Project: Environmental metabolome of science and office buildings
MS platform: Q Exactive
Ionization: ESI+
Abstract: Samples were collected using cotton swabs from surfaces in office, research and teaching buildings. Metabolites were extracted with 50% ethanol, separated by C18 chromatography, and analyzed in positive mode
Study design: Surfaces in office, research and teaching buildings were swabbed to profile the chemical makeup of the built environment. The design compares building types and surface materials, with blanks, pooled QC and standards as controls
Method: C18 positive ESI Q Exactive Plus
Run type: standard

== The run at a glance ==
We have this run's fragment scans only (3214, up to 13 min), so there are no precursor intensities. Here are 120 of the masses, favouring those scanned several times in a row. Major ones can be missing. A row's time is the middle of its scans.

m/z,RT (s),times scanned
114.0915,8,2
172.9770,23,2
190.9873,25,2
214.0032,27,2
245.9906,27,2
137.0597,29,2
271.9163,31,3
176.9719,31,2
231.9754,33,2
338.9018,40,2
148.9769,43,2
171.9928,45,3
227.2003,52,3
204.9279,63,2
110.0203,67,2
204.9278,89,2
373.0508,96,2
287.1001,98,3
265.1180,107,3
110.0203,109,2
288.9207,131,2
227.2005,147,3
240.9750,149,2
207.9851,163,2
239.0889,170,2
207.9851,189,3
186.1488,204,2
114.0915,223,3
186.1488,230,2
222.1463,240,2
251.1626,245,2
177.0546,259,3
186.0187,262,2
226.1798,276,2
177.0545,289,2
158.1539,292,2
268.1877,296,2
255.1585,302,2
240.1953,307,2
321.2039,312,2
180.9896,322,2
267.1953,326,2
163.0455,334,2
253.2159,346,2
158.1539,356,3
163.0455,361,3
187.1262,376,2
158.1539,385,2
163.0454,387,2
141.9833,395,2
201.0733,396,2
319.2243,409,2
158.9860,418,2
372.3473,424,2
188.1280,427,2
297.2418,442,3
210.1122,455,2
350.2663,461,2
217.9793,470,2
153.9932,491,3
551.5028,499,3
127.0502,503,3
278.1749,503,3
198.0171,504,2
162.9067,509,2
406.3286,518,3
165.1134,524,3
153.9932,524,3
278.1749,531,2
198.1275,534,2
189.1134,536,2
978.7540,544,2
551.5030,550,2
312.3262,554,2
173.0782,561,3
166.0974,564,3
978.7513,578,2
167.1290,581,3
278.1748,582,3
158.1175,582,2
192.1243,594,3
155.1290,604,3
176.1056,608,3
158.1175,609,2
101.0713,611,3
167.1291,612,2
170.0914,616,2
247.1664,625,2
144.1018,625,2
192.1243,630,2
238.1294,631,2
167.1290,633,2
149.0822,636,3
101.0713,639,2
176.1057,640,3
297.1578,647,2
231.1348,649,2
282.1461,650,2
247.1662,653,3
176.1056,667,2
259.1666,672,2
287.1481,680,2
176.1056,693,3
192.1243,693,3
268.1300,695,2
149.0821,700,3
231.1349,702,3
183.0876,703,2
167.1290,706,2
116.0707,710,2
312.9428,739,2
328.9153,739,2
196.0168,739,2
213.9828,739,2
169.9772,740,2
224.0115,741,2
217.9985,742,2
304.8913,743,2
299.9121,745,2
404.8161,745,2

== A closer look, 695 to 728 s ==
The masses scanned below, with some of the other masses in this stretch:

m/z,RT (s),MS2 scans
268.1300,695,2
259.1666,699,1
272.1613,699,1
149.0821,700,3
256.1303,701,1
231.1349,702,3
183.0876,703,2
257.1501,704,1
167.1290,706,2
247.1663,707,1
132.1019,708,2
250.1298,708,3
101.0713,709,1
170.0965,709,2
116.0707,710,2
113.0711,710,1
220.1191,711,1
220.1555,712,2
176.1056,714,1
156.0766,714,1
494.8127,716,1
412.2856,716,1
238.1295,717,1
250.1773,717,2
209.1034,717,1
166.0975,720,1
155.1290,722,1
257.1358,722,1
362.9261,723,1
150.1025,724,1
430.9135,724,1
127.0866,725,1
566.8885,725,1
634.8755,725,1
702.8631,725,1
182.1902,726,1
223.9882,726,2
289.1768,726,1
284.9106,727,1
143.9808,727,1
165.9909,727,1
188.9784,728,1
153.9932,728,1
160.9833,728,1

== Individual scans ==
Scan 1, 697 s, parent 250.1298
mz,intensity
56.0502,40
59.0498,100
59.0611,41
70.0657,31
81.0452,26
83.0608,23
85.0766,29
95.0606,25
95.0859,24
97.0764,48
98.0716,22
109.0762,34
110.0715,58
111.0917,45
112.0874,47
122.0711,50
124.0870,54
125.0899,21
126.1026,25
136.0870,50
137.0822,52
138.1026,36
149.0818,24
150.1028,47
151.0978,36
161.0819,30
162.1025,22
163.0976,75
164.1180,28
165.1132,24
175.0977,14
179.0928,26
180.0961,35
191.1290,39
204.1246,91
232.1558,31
Tentative composition C11H16N5O2+. Confidence 0.52.
Peak assignments: m/z 204.1246 C10H14N5+ (loss of CH2O2); m/z 191.1290 C10H15N4+ (loss of CHNO2); m/z 179.0928 C8H11N4O+ (loss of C3H5NO); m/z 175.0977 C9H11N4+ (loss of C2H5NO2); m/z 165.1132 C8H13N4+ (loss of C3H3NO2); m/z 164.1180 C9H14N3+ (loss of C2H2N2O2); m/z 163.0976 C8H11N4+ (loss of C3H5NO2); m/z 162.1025 C9H12N3+ (loss of C2H4N2O2); m/z 161.0819 C8H9N4+ (loss of C3H7NO2); m/z 151.0978 C7H11N4+ (loss of C4H5NO2); m/z 150.1028 C8H12N3+; m/z 149.0818 C7H9N4+; m/z 138.1026 C7H12N3+; m/z 137.0822 C6H9N4+; m/z 136.0870 C7H10N3+; m/z 126.1026 C6H12N3+; m/z 124.0870 C6H10N3+; m/z 122.0711 C6H8N3+; m/z 112.0874 C5H10N3+; m/z 111.0917 C6H11N2+; m/z 110.0715 C5H8N3+; m/z 109.0762 C6H9N2+; m/z 98.0716 C4H8N3+; m/z 97.0764 C5H9N2+; m/z 95.0859 C7H11+; m/z 95.0606 C5H7N2+; m/z 85.0766 C4H9N2+; m/z 83.0608 C4H7N2+; m/z 81.0452 C4H5N2+; m/z 70.0657 C4H8N+; m/z 59.0611 C2H7N2+; m/z 59.0498 C3H7O+; m/z 56.0502 C3H6N+
Chance of each structure for C11H15N5O2 [M+H]+: O=C(O)C(Cc1cnc[nH]1)NCCc1cnc[nH]1 (in silico) 0.15; other 0.85

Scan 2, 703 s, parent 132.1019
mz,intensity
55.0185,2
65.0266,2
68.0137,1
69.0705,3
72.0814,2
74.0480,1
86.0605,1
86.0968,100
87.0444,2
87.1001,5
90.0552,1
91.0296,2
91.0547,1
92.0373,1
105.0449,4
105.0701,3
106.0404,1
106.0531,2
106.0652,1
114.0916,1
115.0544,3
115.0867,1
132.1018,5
Tentatively Leucine, CC(C)CC(N)C(=O)O or a related isomer (C6H13NO2, [M+H]+). Confidence 0.53. Class: Carboxylic acids and derivatives.
Peak assignments: m/z 132.1018 C6H14NO2+ (precursor); m/z 86.0968 C5H12N+ (loss of CH2O2)

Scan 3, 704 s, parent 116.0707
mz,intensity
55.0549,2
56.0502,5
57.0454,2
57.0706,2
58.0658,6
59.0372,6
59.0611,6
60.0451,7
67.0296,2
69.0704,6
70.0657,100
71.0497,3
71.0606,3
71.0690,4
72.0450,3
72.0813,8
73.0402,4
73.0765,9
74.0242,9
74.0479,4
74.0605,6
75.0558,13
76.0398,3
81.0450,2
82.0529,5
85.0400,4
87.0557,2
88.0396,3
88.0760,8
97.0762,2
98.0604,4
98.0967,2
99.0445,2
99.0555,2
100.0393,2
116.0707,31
Tentatively Proline, O=C(O)C1CCCN1 (C5H9NO2, [M+H]+). Confidence 0.64.
Peak assignments: m/z 116.0707 C5H10NO2+ (precursor); m/z 88.0760 C4H10NO+ (loss of CO); m/z 74.0605 C3H8NO+ (loss of C2H2O); m/z 74.0242 C2H4NO2+ (loss of C3H6); m/z 72.0813 C4H10N+ (loss of CO2); m/z 70.0657 C4H8N+ (loss of CH2O2); m/z 60.0451 C2H6NO+ (loss of C3H4O); m/z 58.0658 C3H8N+ (loss of C2H2O2); m/z 56.0502 C3H6N+ (loss of C2H4O2)
Chance of each structure for C5H9NO2 [M+H]+: Proline, O=C(O)C1CCCN1 0.64; 2-(prop-1-enylamino)acetic acid, CC=CNCC(=O)O 0.05; other 0.31

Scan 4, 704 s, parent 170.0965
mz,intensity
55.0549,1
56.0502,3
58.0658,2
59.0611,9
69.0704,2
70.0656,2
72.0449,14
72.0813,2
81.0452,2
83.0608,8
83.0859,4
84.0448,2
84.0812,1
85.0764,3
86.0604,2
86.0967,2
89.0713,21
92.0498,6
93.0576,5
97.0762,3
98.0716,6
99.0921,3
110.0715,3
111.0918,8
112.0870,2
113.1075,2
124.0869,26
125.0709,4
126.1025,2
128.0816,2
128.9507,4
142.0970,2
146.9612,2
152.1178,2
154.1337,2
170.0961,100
Tentative composition C12H12N+.

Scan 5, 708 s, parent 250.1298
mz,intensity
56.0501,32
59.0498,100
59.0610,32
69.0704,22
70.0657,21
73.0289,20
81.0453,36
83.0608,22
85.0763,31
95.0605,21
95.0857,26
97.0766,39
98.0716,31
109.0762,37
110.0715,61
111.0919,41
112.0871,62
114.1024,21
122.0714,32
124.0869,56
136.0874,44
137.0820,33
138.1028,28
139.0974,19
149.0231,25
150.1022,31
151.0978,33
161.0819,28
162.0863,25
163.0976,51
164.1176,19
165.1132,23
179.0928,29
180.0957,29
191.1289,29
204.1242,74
Tentative composition C11H16N5O2+. Confidence 0.52.
Peak assignments: m/z 204.1242 C10H14N5+ (loss of CH2O2); m/z 191.1289 C10H15N4+ (loss of CHNO2); m/z 179.0928 C8H11N4O+ (loss of C3H5NO); m/z 165.1132 C8H13N4+ (loss of C3H3NO2); m/z 164.1176 C9H14N3+ (loss of C2H2N2O2); m/z 163.0976 C8H11N4+ (loss of C3H5NO2); m/z 161.0819 C8H9N4+ (loss of C3H7NO2); m/z 151.0978 C7H11N4+ (loss of C4H5NO2); m/z 150.1022 C8H12N3+; m/z 139.0974 C6H11N4+; m/z 138.1028 C7H12N3+; m/z 137.0820 C6H9N4+; m/z 136.0874 C7H10N3+; m/z 124.0869 C6H10N3+; m/z 122.0714 C6H8N3+; m/z 114.1024 C5H12N3+; m/z 112.0871 C5H10N3+; m/z 111.0919 C6H11N2+; m/z 110.0715 C5H8N3+; m/z 109.0762 C6H9N2+; m/z 98.0716 C4H8N3+; m/z 97.0766 C5H9N2+; m/z 95.0857 C7H11+; m/z 95.0605 C5H7N2+; m/z 85.0763 C4H9N2+; m/z 83.0608 C4H7N2+; m/z 81.0453 C4H5N2+; m/z 73.0289 C3H5O2+; m/z 70.0657 C4H8N+; m/z 69.0704 C5H9+; m/z 59.0610 C2H7N2+; m/z 59.0498 C3H7O+; m/z 56.0501 C3H6N+
Chance of each structure for C11H15N5O2 [M+H]+: O=C(O)C(Cc1cnc[nH]1)NCCc1cnc[nH]1 (in silico) 0.15; other 0.85

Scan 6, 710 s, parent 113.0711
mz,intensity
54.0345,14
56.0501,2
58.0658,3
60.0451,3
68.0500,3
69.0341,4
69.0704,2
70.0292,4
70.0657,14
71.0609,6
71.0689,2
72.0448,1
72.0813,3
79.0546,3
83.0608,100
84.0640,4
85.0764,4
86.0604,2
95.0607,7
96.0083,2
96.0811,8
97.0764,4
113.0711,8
C5H9N2O+; most likely C5H8N2O as [M+H]+. No structure assigned. Confidence 0.76.
Peak assignments: m/z 113.0711 C5H9N2O+ (precursor); m/z 95.0607 C5H7N2+ (loss of H2O); m/z 85.0764 C4H9N2+ (loss of CO); m/z 83.0608 C4H7N2+ (loss of CH2O); m/z 71.0609 C3H7N2+ (loss of C2H2O); m/z 70.0657 C4H8N+ (loss of HNCO); m/z 70.0292 C3H4NO+ (loss of C2H5N); m/z 69.0341 C4H5O+ (loss of CH4N2); m/z 54.0345 C3H4N+ (loss of C2H5NO)

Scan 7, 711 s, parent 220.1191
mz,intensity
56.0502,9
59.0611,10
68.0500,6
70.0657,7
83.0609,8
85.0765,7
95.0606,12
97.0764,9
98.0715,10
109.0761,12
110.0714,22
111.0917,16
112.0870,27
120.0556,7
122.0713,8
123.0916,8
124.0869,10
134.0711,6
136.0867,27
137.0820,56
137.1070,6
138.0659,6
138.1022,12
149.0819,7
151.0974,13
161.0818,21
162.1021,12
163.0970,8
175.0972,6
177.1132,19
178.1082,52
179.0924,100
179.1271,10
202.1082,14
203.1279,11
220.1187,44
Tentative composition C10H14N5O+. Confidence 0.69.
Peak assignments: m/z 220.1187 C10H14N5O+ (precursor); m/z 202.1082 C10H12N5+ (loss of H2O); m/z 179.0924 C8H11N4O+ (loss of C2H3N); m/z 178.1082 C8H12N5+ (loss of C2H2O); m/z 175.0972 C9H11N4+ (loss of CH3NO); m/z 162.1021 C9H12N3+ (loss of CH2N2O); m/z 161.0818 C8H9N4+ (loss of C2H5NO); m/z 151.0974 C7H11N4+ (loss of C3H3NO); m/z 149.0819 C7H9N4+ (loss of C3H5NO); m/z 138.1022 C7H12N3+ (loss of C3H2N2O); m/z 138.0659 C6H8N3O+ (loss of C4H6N2); m/z 137.1070 C8H13N2+ (loss of C2HN3O); m/z 137.0820 C6H9N4+ (loss of C4H5NO); m/z 136.0867 C7H10N3+ (loss of C3H4N2O); m/z 134.0711 C7H8N3+ (loss of C3H6N2O); m/z 124.0869 C6H10N3+ (loss of C4H4N2O); m/z 123.0916 C7H11N2+ (loss of C3H3N3O); m/z 122.0713 C6H8N3+ (loss of C4H6N2O); m/z 120.0556 C6H6N3+; m/z 112.0870 C5H10N3+; m/z 111.0917 C6H11N2+; m/z 110.0714 C5H8N3+; m/z 109.0761 C6H9N2+; m/z 98.0715 C4H8N3+; m/z 97.0764 C5H9N2+; m/z 95.0606 C5H7N2+; m/z 85.0765 C4H9N2+; m/z 83.0609 C4H7N2+; m/z 70.0657 C4H8N+; m/z 68.0500 C4H6N+; m/z 59.0611 C2H7N2+; m/z 56.0502 C3H6N+

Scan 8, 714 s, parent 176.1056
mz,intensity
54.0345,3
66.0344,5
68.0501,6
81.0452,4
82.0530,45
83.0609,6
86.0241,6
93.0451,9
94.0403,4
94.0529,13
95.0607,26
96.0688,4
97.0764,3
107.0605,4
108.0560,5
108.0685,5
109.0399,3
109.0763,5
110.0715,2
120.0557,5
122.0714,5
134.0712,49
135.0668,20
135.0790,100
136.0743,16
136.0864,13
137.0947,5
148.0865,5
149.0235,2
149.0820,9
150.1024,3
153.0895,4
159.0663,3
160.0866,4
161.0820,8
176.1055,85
By mass alone: 161.0820 C8H9N4+, 149.0820 C7H9N4+, 135.0668 C6H7N4+, 134.0712 C7H8N3+, 122.0714 C6H8N3+, 120.0557 C6H6N3+, 68.0501 C4H6N+.

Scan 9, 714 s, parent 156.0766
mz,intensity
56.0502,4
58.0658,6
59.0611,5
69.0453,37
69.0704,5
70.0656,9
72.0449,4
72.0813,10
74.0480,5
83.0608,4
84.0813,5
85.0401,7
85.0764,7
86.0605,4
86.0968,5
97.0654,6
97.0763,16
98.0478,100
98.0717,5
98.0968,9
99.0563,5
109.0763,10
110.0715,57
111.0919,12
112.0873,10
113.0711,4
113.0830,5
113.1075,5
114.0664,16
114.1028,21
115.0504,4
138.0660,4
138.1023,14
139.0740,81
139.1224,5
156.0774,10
[M+H]+ of C6H9N3O2, probably histidine, NC(Cc1c[nH]cn1)C(=O)O. Confidence 0.76.
Peak assignments: m/z 156.0774 C6H10N3O2+ (precursor); m/z 139.0740 C6H9N3O+•; m/z 114.0664 C4H8N3O+ (loss of C2H2O); m/z 112.0873 C5H10N3+ (loss of CO2); m/z 110.0715 C5H8N3+ histidine immonium; m/z 99.0563 C4H7N2O+ (loss of C2H3NO); m/z 98.0717 C4H8N3+ (loss of C2H2O2); m/z 97.0763 C5H9N2+ (loss of CHNO2); m/z 86.0605 C4H8NO+ (loss of C2H2N2O); m/z 85.0764 C4H9N2+ (loss of C2HNO2); m/z 85.0401 C3H5N2O+ (loss of C3H5NO); m/z 84.0813 C5H10N+ (loss of CN2O2); m/z 83.0608 C4H7N2+ (loss of C2H3NO2); m/z 72.0813 C4H10N+ (loss of C2N2O2); m/z 72.0449 C3H6NO+ (loss of C3H4N2O); m/z 70.0656 C4H8N+ (loss of C2H2N2O2); m/z 69.0704 C5H9+ (loss of CHN3O2); m/z 69.0453 C3H5N2+ (loss of C3H5NO2); m/z 59.0611 C2H7N2+ (loss of C4H3NO2); m/z 58.0658 C3H8N+ (loss of C3H2N2O2); m/z 56.0502 C3H6N+
Chance of each structure for C6H9N3O2 [M+H]+: histidine, NC(Cc1c[nH]cn1)C(=O)O 0.76; other 0.24

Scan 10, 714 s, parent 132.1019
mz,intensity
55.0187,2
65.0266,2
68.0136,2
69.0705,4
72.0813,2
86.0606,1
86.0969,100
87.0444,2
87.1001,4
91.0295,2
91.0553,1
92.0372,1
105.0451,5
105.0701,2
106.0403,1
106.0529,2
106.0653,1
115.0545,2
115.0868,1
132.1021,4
Tentatively Leucine, CC(C)CC(N)C(=O)O or a related isomer (C6H13NO2, [M+H]+). Confidence 0.52. Class: Carboxylic acids and derivatives.
Peak assignments: m/z 132.1021 C6H14NO2+ (precursor); m/z 86.0969 C5H12N+ (loss of CH2O2); m/z 69.0705 C5H9+ (loss of CH5NO2)

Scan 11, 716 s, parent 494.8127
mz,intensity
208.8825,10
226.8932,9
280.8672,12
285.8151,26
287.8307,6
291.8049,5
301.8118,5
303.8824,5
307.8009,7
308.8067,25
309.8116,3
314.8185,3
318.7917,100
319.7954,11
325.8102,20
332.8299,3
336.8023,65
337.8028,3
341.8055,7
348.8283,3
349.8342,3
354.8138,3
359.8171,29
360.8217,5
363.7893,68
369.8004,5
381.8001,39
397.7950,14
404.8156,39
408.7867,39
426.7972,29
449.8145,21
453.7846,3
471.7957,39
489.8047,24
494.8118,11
Likely inorganic or metal-containing ion. Confidence 0.80.

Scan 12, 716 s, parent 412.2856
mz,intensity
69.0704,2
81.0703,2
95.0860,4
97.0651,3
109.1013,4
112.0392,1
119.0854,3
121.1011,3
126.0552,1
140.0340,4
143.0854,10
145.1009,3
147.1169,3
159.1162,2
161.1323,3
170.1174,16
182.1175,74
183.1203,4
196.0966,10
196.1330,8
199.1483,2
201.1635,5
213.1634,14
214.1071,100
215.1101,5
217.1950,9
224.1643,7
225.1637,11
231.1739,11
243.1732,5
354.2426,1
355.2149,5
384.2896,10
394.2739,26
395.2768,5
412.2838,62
Ion formula C26H38NO3+; adduct and structure open. Confidence 0.99. Class: Prenol lipids.
Peak assignments: m/z 412.2838 C26H38NO3+ (precursor); m/z 394.2739 C26H36NO2+ (loss of H2O); m/z 384.2896 C25H38NO2+ (loss of CO); m/z 231.1739 C16H23O+; m/z 225.1637 C17H21+; m/z 224.1643 C13H22NO2+; m/z 217.1950 C16H25+; m/z 213.1634 C16H21+; m/z 201.1635 C15H21+; m/z 196.1330 C11H18NO2+; m/z 196.0966 C10H14NO3+; m/z 182.1175 C10H16NO2+; m/z 170.1174 C9H16NO2+; m/z 143.0854 C11H11+; m/z 109.1013 C8H13+

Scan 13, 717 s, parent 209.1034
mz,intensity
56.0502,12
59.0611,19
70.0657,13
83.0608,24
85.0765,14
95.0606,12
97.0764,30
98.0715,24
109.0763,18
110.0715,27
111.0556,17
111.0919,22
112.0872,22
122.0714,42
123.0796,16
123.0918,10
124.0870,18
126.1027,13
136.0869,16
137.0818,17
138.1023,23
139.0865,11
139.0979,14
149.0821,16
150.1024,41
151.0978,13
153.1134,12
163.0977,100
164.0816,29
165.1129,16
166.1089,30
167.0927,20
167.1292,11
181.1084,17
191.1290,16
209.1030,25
Tentative composition C9H13N4O2+. Confidence 0.78.
Peak assignments: m/z 209.1030 C9H13N4O2+ (precursor); m/z 181.1084 C8H13N4O+ (loss of CO); m/z 167.0927 C7H11N4O+ (loss of C2H2O); m/z 165.1129 C8H13N4+ (loss of CO2); m/z 164.0816 C8H10N3O+ (loss of CH3NO); m/z 163.0977 C8H11N4+ (loss of CH2O2); m/z 153.1134 C7H13N4+ (loss of C2O2); m/z 151.0978 C7H11N4+ (loss of C2H2O2); m/z 150.1024 C8H12N3+ (loss of CHNO2); m/z 149.0821 C7H9N4+ (loss of C2H4O2); m/z 139.0979 C6H11N4+ (loss of C3H2O2); m/z 139.0865 C7H11N2O+ (loss of C2H2N2O); m/z 138.1023 C7H12N3+ (loss of C2HNO2); m/z 137.0818 C6H9N4+ (loss of C3H4O2); m/z 136.0869 C7H10N3+ (loss of C2H3NO2); m/z 126.1027 C6H12N3+ (loss of C3HNO2); m/z 124.0870 C6H10N3+ (loss of C3H3NO2); m/z 123.0918 C7H11N2+ (loss of C2H2N2O2); m/z 123.0796 C6H9N3+•; m/z 122.0714 C6H8N3+ (loss of C3H5NO2); m/z 112.0872 C5H10N3+ (loss of C4H3NO2); m/z 111.0919 C6H11N2+ (loss of C3H2N2O2); m/z 111.0556 C5H7N2O+ (loss of C4H6N2O); m/z 110.0715 C5H8N3+ (loss of C4H5NO2); m/z 109.0763 C6H9N2+; m/z 98.0715 C4H8N3+; m/z 97.0764 C5H9N2+; m/z 95.0606 C5H7N2+; m/z 85.0765 C4H9N2+; m/z 83.0608 C4H7N2+; m/z 70.0657 C4H8N+; m/z 59.0611 C2H7N2+; m/z 56.0502 C3H6N+

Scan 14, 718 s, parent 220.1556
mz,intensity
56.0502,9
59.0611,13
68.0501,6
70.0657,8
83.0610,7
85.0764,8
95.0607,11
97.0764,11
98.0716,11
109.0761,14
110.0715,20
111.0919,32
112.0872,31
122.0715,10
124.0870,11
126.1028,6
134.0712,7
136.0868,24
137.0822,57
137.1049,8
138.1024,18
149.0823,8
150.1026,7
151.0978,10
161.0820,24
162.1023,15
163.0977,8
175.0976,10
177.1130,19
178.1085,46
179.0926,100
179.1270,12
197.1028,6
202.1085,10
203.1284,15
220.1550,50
Tentative composition C11H18N5+. Confidence 0.52.
Peak assignments: m/z 220.1550 C11H18N5+ (precursor); m/z 178.1085 C8H12N5+ (loss of C3H6); m/z 175.0976 C9H11N4+ (loss of C2H7N); m/z 163.0977 C8H11N4+ (loss of C3H7N); m/z 162.1023 C9H12N3+ (loss of C2H6N2); m/z 161.0820 C8H9N4+ (loss of C3H9N); m/z 151.0978 C7H11N4+ (loss of C4H7N); m/z 150.1026 C8H12N3+ (loss of C3H6N2); m/z 149.0823 C7H9N4+ (loss of C4H9N); m/z 138.1024 C7H12N3+ (loss of C4H6N2); m/z 137.0822 C6H9N4+ (loss of C5H9N); m/z 136.0868 C7H10N3+ (loss of C4H8N2); m/z 134.0712 C7H8N3+ (loss of C4H10N2); m/z 126.1028 C6H12N3+ (loss of C5H6N2); m/z 124.0870 C6H10N3+ (loss of C5H8N2); m/z 122.0715 C6H8N3+ (loss of C5H10N2); m/z 112.0872 C5H10N3+; m/z 111.0919 C6H11N2+; m/z 110.0715 C5H8N3+; m/z 109.0761 C6H9N2+; m/z 98.0716 C4H8N3+; m/z 97.0764 C5H9N2+; m/z 95.0607 C5H7N2+; m/z 85.0764 C4H9N2+; m/z 83.0610 C4H7N2+; m/z 70.0657 C4H8N+; m/z 68.0501 C4H6N+; m/z 59.0611 C2H7N2+; m/z 56.0502 C3H6N+

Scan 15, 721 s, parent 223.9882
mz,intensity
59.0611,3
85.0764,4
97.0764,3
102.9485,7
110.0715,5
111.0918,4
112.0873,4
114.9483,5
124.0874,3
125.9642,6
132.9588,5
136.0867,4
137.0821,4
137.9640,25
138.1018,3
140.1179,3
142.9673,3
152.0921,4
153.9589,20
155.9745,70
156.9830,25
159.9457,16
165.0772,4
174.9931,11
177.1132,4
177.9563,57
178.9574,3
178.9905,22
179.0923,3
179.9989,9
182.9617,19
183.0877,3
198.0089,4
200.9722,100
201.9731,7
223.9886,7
Likely inorganic or metal-containing ion. Confidence 0.80.

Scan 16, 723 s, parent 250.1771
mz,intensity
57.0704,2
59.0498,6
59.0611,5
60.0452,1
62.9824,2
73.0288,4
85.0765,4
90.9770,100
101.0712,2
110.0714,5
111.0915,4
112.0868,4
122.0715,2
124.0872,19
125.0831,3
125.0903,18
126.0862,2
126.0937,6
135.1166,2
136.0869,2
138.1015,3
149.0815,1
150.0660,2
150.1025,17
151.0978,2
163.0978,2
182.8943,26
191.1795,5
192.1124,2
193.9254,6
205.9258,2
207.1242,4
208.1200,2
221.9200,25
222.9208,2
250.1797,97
By mass alone: 59.0498 C3H7O+.

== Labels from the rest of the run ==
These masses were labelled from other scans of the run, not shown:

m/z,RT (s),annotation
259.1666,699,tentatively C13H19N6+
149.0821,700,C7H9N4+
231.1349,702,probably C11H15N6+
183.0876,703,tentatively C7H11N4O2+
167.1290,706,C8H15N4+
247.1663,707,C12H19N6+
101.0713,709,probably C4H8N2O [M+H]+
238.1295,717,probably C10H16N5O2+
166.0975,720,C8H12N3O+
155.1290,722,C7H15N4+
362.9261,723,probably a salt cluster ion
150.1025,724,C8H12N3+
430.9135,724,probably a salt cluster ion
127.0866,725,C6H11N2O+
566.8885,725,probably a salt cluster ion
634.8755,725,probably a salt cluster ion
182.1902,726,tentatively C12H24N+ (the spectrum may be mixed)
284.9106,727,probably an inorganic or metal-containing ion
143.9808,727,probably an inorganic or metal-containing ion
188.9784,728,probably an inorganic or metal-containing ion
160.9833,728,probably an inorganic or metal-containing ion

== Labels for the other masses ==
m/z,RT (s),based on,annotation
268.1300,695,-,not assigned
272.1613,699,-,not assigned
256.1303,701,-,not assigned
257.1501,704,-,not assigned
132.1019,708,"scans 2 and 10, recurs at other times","tentatively Leucine or an isomer, C6H13NO2 [M+H]+ (perhaps background, or a peak's tail)"
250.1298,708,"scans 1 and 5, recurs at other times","tentatively C11H16N5O2+ (perhaps background, or a peak's tail)"
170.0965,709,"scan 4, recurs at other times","tentatively C12H12N+ (perhaps background, or a peak's tail)"
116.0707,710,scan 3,"tentatively Proline, C5H9NO2 [M+H]+"
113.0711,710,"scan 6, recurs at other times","probably C5H8N2O [M+H]+ (perhaps background, or a peak's tail)"
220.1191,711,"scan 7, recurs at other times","tentatively C10H14N5O+ (perhaps background, or a peak's tail)"
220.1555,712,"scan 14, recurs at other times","tentatively C11H18N5+ (perhaps background, or a peak's tail)"
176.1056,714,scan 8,not assigned
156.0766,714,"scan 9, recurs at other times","likely histidine, C6H9N3O2 [M+H]+ (perhaps background, or a peak's tail)"
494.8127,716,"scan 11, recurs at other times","probably an inorganic or metal-containing ion (perhaps background, or a peak's tail)"
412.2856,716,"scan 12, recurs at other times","C26H38NO3+ (perhaps background, or a peak's tail)"
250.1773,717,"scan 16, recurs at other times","not assigned (perhaps background, or a peak's tail)"
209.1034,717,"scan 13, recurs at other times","tentatively C9H13N4O2+ (perhaps background, or a peak's tail)"
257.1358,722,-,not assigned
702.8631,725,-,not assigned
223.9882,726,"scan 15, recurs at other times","probably an inorganic or metal-containing ion (perhaps background, or a peak's tail)"
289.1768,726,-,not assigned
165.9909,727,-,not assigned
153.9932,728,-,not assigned